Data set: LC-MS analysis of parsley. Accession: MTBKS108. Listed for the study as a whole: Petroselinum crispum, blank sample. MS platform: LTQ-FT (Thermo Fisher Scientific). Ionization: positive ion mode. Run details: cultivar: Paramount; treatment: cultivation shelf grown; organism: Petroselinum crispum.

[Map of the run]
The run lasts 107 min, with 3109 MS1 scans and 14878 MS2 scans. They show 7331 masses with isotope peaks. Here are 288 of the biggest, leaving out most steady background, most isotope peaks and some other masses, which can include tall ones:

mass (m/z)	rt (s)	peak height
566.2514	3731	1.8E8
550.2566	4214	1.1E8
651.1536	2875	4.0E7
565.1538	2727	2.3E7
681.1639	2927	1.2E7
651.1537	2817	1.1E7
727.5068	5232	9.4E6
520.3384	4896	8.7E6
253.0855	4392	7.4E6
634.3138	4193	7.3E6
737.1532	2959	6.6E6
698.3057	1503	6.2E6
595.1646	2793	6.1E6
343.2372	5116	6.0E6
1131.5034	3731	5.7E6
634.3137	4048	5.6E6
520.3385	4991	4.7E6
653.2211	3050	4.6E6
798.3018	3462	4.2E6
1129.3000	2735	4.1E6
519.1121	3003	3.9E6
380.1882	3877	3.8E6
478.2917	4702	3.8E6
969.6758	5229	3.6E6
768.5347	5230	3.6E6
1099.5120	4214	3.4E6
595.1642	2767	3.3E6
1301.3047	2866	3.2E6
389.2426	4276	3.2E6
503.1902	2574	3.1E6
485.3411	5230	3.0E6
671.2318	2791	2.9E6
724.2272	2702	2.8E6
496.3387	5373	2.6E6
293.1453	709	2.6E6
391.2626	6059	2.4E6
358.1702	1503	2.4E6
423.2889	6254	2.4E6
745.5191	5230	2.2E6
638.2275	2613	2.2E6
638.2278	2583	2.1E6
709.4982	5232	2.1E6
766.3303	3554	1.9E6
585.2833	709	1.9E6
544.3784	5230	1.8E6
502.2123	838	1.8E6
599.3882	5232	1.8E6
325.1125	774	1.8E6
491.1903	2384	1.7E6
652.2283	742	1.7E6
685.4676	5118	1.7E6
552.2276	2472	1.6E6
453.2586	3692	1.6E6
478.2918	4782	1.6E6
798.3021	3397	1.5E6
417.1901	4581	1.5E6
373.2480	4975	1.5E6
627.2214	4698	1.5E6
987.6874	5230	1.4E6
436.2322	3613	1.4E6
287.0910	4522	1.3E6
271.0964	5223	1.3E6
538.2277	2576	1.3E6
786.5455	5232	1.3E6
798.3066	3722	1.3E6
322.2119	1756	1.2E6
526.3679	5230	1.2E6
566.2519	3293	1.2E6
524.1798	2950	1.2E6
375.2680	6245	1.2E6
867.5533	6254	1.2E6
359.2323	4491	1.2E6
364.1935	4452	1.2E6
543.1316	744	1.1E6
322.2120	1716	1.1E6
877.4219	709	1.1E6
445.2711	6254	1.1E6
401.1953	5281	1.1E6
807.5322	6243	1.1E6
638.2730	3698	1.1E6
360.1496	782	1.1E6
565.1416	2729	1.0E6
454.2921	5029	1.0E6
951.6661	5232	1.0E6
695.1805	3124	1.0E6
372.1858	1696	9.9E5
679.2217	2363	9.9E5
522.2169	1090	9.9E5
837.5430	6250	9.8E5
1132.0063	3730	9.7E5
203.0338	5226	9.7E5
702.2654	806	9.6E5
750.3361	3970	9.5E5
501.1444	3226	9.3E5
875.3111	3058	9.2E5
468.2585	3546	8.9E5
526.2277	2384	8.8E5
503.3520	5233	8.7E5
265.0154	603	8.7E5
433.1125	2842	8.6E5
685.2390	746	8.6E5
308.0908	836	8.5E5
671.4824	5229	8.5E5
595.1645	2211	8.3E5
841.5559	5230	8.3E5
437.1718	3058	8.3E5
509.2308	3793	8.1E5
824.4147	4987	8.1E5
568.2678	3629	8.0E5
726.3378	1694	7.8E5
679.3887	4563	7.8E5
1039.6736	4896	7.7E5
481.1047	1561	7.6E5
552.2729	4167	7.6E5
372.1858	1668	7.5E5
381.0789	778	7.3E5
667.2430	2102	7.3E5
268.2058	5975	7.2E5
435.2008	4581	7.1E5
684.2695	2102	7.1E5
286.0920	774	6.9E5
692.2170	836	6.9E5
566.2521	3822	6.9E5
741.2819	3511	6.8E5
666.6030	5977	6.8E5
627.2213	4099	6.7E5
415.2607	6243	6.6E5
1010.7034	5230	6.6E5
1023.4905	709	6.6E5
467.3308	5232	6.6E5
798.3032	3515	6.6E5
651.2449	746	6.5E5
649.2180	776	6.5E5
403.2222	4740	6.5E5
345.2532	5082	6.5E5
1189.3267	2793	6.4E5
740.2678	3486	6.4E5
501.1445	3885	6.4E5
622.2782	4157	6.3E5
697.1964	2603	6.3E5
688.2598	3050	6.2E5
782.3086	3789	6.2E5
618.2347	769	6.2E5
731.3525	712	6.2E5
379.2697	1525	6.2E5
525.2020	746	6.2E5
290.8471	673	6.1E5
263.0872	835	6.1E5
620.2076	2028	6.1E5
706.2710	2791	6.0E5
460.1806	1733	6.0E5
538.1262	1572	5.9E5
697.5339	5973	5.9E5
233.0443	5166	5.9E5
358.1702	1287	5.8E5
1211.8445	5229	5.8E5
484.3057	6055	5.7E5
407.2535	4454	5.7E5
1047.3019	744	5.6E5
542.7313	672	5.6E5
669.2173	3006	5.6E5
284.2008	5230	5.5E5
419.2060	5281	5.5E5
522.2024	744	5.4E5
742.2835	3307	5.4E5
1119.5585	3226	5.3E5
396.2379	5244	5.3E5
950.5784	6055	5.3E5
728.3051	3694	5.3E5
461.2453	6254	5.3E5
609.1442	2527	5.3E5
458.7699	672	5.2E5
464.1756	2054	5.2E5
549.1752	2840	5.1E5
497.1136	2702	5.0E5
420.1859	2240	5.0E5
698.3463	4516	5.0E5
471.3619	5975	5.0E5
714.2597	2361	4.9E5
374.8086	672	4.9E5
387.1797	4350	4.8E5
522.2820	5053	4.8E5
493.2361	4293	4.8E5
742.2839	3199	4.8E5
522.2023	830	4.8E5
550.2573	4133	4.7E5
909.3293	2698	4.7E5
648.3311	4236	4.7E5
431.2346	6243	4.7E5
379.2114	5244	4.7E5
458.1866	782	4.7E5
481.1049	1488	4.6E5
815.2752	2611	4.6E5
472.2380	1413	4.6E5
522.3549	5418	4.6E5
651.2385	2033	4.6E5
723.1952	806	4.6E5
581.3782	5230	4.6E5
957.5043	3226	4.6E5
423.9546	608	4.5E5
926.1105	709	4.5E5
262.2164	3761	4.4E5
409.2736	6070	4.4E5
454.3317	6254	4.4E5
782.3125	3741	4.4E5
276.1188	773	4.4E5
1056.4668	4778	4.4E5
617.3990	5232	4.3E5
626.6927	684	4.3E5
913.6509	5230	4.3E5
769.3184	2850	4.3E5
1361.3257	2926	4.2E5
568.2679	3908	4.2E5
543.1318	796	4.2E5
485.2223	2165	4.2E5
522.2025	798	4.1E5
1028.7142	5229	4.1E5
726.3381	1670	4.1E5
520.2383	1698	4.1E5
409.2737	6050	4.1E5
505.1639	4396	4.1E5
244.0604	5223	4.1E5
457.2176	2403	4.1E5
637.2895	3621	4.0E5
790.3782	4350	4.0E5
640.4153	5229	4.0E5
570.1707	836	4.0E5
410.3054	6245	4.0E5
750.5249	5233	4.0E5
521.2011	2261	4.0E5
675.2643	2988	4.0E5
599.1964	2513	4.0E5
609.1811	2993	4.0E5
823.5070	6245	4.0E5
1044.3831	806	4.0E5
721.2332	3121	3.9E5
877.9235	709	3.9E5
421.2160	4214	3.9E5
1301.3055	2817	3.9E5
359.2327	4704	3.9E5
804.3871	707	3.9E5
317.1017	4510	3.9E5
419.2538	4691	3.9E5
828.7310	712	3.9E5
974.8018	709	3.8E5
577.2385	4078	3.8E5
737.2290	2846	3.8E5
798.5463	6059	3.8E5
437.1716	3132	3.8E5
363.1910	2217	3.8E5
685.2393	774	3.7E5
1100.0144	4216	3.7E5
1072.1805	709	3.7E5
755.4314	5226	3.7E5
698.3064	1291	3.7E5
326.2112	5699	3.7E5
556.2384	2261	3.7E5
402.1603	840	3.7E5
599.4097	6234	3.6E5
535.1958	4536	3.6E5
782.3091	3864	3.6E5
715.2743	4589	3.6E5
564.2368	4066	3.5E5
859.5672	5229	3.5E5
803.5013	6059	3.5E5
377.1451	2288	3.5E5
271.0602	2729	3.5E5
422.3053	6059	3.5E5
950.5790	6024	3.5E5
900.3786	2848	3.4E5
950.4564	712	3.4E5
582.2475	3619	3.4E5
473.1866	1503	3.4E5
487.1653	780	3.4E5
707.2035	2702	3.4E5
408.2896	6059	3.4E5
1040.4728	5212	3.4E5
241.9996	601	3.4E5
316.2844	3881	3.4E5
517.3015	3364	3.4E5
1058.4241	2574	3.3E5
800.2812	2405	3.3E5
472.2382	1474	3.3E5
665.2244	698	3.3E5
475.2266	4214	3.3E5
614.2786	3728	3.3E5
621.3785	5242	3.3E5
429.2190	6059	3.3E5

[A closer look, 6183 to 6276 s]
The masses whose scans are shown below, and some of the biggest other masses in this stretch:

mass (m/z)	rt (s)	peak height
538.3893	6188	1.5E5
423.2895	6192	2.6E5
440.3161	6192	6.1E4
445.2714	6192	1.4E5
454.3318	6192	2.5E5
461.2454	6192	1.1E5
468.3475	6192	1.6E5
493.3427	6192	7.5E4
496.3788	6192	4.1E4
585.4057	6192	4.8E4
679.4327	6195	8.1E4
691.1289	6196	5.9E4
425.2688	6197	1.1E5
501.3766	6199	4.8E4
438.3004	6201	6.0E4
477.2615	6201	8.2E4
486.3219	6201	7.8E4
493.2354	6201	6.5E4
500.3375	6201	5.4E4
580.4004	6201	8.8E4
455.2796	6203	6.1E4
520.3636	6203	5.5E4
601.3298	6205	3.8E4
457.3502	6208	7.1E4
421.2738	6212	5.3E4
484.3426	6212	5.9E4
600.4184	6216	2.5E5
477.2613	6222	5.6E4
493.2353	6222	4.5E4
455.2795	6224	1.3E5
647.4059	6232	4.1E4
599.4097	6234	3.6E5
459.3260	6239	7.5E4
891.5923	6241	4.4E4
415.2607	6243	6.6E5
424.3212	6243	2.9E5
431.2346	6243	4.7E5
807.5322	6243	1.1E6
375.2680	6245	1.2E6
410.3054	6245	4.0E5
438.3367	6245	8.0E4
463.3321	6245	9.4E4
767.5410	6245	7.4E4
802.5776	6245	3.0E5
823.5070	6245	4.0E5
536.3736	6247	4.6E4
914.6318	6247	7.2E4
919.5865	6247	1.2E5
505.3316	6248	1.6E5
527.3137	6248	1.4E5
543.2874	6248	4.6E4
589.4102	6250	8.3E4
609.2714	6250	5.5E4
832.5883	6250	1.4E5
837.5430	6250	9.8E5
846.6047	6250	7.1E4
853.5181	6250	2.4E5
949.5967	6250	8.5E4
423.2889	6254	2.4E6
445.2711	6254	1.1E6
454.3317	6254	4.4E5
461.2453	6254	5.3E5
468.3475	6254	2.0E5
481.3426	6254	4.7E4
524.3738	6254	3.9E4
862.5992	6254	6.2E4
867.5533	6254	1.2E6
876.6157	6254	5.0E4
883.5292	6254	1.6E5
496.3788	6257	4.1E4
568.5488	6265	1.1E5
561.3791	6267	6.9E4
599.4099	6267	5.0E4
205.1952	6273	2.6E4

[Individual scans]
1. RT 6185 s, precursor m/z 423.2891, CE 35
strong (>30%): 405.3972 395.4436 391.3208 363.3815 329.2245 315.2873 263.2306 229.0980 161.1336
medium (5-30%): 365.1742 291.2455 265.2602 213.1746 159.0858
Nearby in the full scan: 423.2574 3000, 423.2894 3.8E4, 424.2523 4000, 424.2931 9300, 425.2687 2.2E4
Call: Best ion formula, uncertain: C28H39O3+. This scan alone may not settle the call. Some main peaks are unassigned, so the spectrum may be mixed.

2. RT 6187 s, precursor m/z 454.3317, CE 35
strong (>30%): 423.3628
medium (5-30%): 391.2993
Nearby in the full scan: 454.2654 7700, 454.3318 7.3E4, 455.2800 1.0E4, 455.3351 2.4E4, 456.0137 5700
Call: Best ion formula, uncertain: C29H44NO3+. Some main peaks are unassigned, so the spectrum may be mixed.

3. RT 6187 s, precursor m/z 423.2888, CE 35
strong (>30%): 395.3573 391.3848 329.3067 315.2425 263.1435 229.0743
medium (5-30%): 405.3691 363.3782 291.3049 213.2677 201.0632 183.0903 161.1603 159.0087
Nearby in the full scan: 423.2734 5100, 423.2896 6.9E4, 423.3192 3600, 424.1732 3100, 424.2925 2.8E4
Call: Best ion formula, uncertain: C28H39O3+. This scan alone may not settle the call. Some main peaks are unassigned, so the spectrum may be mixed.

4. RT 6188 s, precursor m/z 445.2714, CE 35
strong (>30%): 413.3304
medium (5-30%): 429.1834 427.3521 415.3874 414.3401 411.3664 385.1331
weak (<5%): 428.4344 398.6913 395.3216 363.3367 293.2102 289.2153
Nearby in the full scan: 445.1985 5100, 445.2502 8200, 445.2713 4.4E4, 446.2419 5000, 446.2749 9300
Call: Elutes with scan 1, and the two masses fit one molecule, C28H38O3, as [M+H]+ there and [M+Na]+ here. The ion is then C28H38NaO3+.

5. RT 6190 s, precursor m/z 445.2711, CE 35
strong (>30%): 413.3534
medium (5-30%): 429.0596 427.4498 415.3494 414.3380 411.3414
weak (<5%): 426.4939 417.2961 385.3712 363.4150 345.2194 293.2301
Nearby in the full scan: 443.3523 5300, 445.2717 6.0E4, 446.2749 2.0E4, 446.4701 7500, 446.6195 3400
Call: Elutes with scan 1, and together they fit one molecule, C28H38O3, as [M+H]+ there and [M+Na]+ here. That would make the ion C28H38NaO3+.

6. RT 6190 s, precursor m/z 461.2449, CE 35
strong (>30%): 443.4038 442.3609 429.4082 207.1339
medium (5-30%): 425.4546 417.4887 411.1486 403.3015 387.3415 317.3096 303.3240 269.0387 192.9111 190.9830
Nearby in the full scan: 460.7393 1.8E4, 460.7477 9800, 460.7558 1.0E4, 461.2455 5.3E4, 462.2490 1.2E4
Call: Elutes with scan 1, and the two masses fit one molecule, C28H38O3, as [M+H]+ there and [M+K]+ here. The ion is then C28H38KO3+.

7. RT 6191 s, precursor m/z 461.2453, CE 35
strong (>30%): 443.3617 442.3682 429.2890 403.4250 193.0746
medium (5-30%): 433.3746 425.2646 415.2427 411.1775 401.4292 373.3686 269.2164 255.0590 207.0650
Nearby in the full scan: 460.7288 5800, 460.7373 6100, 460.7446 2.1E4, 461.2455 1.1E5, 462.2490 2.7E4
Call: Elutes with scan 1, and the two masses fit one molecule, C28H38O3, as [M+H]+ there and [M+K]+ here. That would make the ion C28H38KO3+.

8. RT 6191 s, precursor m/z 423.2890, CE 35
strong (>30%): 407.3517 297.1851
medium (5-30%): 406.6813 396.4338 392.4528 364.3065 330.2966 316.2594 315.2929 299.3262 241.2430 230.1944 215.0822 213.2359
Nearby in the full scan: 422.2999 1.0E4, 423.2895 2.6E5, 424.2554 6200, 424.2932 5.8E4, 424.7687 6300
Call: Best ion formula, uncertain: C28H39O3+. Some main peaks are unassigned, so the spectrum may be mixed.

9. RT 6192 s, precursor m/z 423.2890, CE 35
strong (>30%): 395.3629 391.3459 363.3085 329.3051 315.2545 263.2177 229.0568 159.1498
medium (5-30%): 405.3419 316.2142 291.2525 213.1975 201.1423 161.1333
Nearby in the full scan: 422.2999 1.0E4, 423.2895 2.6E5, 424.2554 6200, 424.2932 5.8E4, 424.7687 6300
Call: Best ion formula, uncertain: C28H39O3+. This scan alone may not settle the call. Some main peaks are unassigned, so the spectrum may be mixed.

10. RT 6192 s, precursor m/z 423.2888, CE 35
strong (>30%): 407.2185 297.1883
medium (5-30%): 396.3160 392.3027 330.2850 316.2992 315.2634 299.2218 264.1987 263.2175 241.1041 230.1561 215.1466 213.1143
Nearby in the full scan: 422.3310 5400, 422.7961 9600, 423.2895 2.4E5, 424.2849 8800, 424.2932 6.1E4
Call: Best ion formula, uncertain: C28H39O3+. This scan alone may not settle the call. Some main peaks are unassigned, so the spectrum may be mixed.

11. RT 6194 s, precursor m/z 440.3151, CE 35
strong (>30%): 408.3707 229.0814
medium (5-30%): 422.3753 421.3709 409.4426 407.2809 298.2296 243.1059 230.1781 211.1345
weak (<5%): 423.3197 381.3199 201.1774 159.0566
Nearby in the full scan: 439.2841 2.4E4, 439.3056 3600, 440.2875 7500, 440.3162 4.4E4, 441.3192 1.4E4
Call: Best ion formula, uncertain: C28H42NO3+. Some main peaks are unassigned, so the spectrum may be mixed.

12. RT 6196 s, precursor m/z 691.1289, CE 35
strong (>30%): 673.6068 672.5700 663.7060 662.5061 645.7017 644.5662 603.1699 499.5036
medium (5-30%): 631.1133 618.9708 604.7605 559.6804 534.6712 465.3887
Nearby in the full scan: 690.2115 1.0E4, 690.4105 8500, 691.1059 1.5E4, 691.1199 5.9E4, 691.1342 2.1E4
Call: Reads as inorganic or metal-containing ion. Confidence 0.65. The spectrum may be mixed.

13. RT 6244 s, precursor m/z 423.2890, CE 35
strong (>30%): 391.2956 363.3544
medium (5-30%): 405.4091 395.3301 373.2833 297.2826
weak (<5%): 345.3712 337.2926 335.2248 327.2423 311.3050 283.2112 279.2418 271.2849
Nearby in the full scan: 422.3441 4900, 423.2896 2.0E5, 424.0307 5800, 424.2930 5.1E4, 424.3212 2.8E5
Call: Best ion formula, uncertain: C28H39O3+. This scan alone may not settle the call. Some main peaks are unassigned, so the spectrum may be mixed.

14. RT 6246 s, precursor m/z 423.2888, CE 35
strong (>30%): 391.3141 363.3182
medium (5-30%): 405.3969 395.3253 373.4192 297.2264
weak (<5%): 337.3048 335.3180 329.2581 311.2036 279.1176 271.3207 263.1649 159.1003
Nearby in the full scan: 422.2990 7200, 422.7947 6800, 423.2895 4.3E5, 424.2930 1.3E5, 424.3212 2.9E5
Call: Best ion formula, uncertain: C28H39O3+. This scan alone may not settle the call. Some main peaks are unassigned, so the spectrum may be mixed.

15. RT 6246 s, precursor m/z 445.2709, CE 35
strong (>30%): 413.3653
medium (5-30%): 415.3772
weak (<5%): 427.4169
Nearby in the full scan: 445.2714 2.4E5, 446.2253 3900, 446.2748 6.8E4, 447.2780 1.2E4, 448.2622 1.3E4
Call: Elutes with scan 13, and together they fit one molecule, C28H38O3, as [M+H]+ there and [M+Na]+ here. The ion is then C28H38NaO3+.

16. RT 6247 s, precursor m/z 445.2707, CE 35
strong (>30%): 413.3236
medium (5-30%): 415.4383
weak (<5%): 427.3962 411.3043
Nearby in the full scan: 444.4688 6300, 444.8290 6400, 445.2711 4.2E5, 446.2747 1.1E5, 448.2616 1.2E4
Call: Appears at about the same time as scan 13, and the two masses fit one molecule, C28H38O3, as [M+H]+ there and [M+Na]+ here. That would make the ion C28H38NaO3+.

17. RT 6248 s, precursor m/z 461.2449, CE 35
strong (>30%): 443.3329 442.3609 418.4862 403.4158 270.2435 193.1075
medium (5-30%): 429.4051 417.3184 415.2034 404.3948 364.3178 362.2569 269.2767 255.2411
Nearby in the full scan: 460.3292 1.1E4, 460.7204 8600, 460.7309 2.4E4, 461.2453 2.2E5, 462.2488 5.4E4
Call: Elutes with scan 13, and the two masses fit one molecule, C28H38O3, as [M+H]+ there and [M+K]+ here. That would make the ion C28H38KO3+.

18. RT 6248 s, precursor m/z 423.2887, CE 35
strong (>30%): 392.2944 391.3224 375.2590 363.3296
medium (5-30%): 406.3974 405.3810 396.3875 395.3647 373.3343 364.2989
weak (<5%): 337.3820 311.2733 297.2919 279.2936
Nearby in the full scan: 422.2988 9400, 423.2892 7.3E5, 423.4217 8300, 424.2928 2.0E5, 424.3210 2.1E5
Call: Best ion formula, uncertain: C28H39O3+. This scan alone may not settle the call. Some main peaks are unassigned, so the spectrum may be mixed.

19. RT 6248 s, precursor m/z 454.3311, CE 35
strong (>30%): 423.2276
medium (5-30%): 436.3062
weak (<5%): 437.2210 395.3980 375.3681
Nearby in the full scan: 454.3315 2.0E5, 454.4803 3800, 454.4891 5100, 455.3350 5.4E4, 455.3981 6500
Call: Best ion formula, uncertain: C29H44NO3+. Some main peaks are unassigned, so the spectrum may be mixed.

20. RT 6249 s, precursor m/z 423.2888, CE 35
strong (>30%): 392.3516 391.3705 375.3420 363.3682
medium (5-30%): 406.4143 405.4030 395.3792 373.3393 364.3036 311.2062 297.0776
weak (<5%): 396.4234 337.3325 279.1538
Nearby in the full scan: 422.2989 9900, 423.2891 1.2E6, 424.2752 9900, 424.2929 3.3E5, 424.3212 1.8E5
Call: Best ion formula, uncertain: C28H39O3+. This scan alone may not settle the call. Some main peaks are unassigned, so the spectrum may be mixed.

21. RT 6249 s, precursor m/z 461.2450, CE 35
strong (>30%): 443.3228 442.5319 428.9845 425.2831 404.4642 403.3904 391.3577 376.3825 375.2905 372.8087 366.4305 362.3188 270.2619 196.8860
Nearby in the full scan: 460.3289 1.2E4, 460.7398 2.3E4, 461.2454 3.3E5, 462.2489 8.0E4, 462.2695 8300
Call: Comes out with scan 13, and the two masses fit one molecule, C28H38O3, as [M+H]+ there and [M+K]+ here. That would make the ion C28H38KO3+.

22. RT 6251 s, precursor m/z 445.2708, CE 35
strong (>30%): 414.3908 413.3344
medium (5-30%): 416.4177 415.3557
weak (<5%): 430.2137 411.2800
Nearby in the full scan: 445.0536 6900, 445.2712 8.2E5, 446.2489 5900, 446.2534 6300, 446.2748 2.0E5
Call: Comes out with scan 13, and together they fit one molecule, C28H38O3, as [M+H]+ there and [M+Na]+ here. The ion is then C28H38NaO3+.

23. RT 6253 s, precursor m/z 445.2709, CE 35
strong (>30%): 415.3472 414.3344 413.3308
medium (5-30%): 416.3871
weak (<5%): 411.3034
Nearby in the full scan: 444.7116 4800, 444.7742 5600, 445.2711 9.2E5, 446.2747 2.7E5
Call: Comes out with scan 13, and the two masses fit one molecule, C28H38O3, as [M+H]+ there and [M+Na]+ here. That would make the ion C28H38NaO3+.

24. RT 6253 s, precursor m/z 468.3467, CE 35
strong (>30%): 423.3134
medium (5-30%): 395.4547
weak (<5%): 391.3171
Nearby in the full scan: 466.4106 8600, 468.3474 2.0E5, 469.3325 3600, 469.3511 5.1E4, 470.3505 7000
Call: Best ion formula, uncertain: C30H46NO3+. This scan alone may not settle the call. Confidence 0.78.
Peak formulas, by exact mass:
423.3134 C28H41NO2+•

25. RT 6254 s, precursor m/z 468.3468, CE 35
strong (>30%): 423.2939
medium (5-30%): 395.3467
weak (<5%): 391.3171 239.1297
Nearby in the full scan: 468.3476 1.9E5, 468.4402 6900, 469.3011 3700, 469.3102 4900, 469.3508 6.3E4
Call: Best ion formula, uncertain: C30H46NO3+. Some main peaks are unassigned, so the spectrum may be mixed.

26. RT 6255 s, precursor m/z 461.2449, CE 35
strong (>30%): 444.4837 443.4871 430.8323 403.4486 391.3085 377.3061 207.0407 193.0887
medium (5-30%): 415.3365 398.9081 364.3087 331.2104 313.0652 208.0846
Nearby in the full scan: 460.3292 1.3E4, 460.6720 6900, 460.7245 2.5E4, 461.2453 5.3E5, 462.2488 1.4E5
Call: Elutes with scan 13, and the two masses fit one molecule, C28H38O3, as [M+H]+ there and [M+K]+ here. So this ion is probably C28H38KO3+.

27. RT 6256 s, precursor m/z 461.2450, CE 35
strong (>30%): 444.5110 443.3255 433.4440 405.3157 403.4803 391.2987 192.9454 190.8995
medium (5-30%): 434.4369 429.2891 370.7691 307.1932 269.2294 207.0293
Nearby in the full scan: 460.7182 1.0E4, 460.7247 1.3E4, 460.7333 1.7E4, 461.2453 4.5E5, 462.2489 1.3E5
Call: Appears at about the same time as scan 13, and together they fit one molecule, C28H38O3, as [M+H]+ there and [M+K]+ here. That would make the ion C28H38KO3+.

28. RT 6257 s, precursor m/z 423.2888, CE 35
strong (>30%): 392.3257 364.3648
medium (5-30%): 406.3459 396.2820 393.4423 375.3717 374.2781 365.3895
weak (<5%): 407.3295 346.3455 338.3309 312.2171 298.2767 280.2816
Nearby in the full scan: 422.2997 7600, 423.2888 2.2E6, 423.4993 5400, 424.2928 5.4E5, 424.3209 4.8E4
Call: Best ion formula, uncertain: C28H39O3+. This scan alone may not settle the call. Some main peaks are unassigned, so the spectrum may be mixed.

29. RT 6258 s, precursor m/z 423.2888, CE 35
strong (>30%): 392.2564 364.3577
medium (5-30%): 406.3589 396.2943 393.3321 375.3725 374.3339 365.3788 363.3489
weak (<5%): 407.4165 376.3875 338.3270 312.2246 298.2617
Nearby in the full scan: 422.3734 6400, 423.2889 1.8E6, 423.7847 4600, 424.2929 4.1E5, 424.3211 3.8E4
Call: Best ion formula, uncertain: C28H39O3+. This scan alone may not settle the call. Some main peaks are unassigned, so the spectrum may be mixed.

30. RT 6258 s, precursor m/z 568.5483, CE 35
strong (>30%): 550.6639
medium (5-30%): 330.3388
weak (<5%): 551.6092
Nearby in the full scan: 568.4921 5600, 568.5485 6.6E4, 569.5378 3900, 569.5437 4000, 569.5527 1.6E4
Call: Reads as inorganic or metal-containing ion. This scan alone may not settle the call. Confidence 0.78.

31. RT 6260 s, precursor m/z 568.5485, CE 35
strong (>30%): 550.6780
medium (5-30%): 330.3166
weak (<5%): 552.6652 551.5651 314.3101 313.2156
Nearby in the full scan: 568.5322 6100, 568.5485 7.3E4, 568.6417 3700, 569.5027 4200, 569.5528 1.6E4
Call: Reads as inorganic or metal-containing ion. This scan alone may not settle the call. Confidence 0.78.

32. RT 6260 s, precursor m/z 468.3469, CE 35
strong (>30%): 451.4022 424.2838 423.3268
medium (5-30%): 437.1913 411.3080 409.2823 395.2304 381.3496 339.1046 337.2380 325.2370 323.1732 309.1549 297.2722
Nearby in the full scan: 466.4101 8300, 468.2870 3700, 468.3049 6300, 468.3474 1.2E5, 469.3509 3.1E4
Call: Best ion formula, uncertain: C30H46NO3+. Confidence 0.80.
Peak formulas, by exact mass:
424.2838 C27H38NO3+ (C3H8 lost)
423.3268 C29H43O2+ (CH3NO lost)

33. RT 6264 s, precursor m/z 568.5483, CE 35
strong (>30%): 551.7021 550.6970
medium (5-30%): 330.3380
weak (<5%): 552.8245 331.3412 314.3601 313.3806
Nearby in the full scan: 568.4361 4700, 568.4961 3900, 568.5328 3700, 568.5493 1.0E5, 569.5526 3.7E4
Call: Reads as inorganic or metal-containing ion. This scan alone may not settle the call. Confidence 0.78.

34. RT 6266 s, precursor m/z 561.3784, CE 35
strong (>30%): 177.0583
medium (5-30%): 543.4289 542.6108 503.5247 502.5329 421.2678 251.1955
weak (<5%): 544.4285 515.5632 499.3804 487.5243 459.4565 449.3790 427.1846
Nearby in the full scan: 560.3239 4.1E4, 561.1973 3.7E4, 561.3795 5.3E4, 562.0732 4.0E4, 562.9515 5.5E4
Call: Best ion formula, uncertain: C33H53O7+. Some main peaks are unassigned, so the spectrum may be mixed. The spectrum may be mixed.

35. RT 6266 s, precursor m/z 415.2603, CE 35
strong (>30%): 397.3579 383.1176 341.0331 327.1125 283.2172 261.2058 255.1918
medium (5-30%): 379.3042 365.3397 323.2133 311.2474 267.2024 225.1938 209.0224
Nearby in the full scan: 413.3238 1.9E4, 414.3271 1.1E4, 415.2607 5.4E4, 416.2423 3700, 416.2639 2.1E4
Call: Precursor loses C5H8O4 to 283.2172. No formula scored well. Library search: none.

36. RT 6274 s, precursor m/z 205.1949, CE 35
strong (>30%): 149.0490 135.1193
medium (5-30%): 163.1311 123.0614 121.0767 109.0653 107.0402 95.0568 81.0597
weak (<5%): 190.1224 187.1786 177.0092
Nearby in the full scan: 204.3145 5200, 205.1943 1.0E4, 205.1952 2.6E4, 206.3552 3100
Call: No formula scored well. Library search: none.

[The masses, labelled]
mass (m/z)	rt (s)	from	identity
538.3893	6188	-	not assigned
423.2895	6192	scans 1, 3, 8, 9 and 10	tentatively C28H39O3+ (the spectrum may be mixed), which with 445.2714 and 461.2454 fits [M+H]+ of C28H38O3
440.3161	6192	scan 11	tentatively C28H42NO3+ (the spectrum may be mixed)
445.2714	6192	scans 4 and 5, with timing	probably [M+Na]+ of the molecule that gives 423.2895 (tentatively C28H38O3)
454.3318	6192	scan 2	tentatively C29H44NO3+ (the spectrum may be mixed)
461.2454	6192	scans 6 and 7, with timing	probably [M+K]+ of the molecule that gives 423.2895 (tentatively C28H38O3)
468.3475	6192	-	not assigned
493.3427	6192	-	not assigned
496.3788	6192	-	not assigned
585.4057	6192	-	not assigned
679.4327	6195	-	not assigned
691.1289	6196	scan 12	probably an inorganic or metal-containing ion
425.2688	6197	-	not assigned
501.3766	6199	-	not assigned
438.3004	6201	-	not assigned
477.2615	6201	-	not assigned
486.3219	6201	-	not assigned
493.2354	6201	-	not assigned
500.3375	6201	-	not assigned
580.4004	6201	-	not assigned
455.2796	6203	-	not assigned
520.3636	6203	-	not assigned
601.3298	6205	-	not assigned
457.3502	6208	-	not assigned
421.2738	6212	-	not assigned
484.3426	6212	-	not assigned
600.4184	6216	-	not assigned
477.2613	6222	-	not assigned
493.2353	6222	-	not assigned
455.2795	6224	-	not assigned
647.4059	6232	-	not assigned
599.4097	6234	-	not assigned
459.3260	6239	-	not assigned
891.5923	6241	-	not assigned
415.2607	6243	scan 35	not assigned
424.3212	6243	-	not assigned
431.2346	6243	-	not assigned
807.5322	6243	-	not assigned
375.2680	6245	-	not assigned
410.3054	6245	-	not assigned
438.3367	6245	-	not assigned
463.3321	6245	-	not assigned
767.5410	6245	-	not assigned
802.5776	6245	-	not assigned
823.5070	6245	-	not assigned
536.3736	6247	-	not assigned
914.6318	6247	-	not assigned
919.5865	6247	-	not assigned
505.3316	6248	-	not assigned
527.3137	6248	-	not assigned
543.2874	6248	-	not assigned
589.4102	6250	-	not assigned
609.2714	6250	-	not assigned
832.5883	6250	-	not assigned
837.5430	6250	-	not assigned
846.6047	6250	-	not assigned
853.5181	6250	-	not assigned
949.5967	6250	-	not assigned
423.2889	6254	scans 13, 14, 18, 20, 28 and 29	tentatively C28H39O3+ (the spectrum may be mixed), which with 445.2711, 461.2453, 867.5533, 862.5992 and 883.5292 fits [M+H]+ of C28H38O3
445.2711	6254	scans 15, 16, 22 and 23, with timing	probably [M+Na]+ of the molecule that gives 423.2889 (tentatively C28H38O3)
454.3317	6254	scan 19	tentatively C29H44NO3+ (the spectrum may be mixed)
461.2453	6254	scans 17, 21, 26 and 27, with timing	probably [M+K]+ of the molecule that gives 423.2889 (tentatively C28H38O3)
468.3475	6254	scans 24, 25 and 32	tentatively C30H46NO3+
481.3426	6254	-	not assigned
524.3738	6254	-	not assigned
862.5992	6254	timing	probably [2M+NH4]+ of the molecule that gives 423.2889 (tentatively C28H38O3)
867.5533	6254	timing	probably [2M+Na]+ of the molecule that gives 423.2889 (tentatively C28H38O3)
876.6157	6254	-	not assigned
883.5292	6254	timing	probably [2M+K]+ of the molecule that gives 423.2889 (tentatively C28H38O3)
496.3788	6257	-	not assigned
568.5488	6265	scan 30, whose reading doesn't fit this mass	not assigned
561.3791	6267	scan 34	tentatively C33H53O7+ (the spectrum may be mixed)
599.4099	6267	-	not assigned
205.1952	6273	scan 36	not assigned

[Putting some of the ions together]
- At 6192 s, 3 masses probably come from one molecule, C28H38O3: 423.2895 [M+H]+, 445.2714 [M+Na]+ and 461.2454 [M+K]+.
- At 6254 s, 6 masses probably come from one molecule, C28H38O3: 423.2889 [M+H]+, 445.2711 [M+Na]+, 461.2453 [M+K]+, 867.5533 [2M+Na]+, 862.5992 [2M+NH4]+ and 883.5292 [2M+K]+.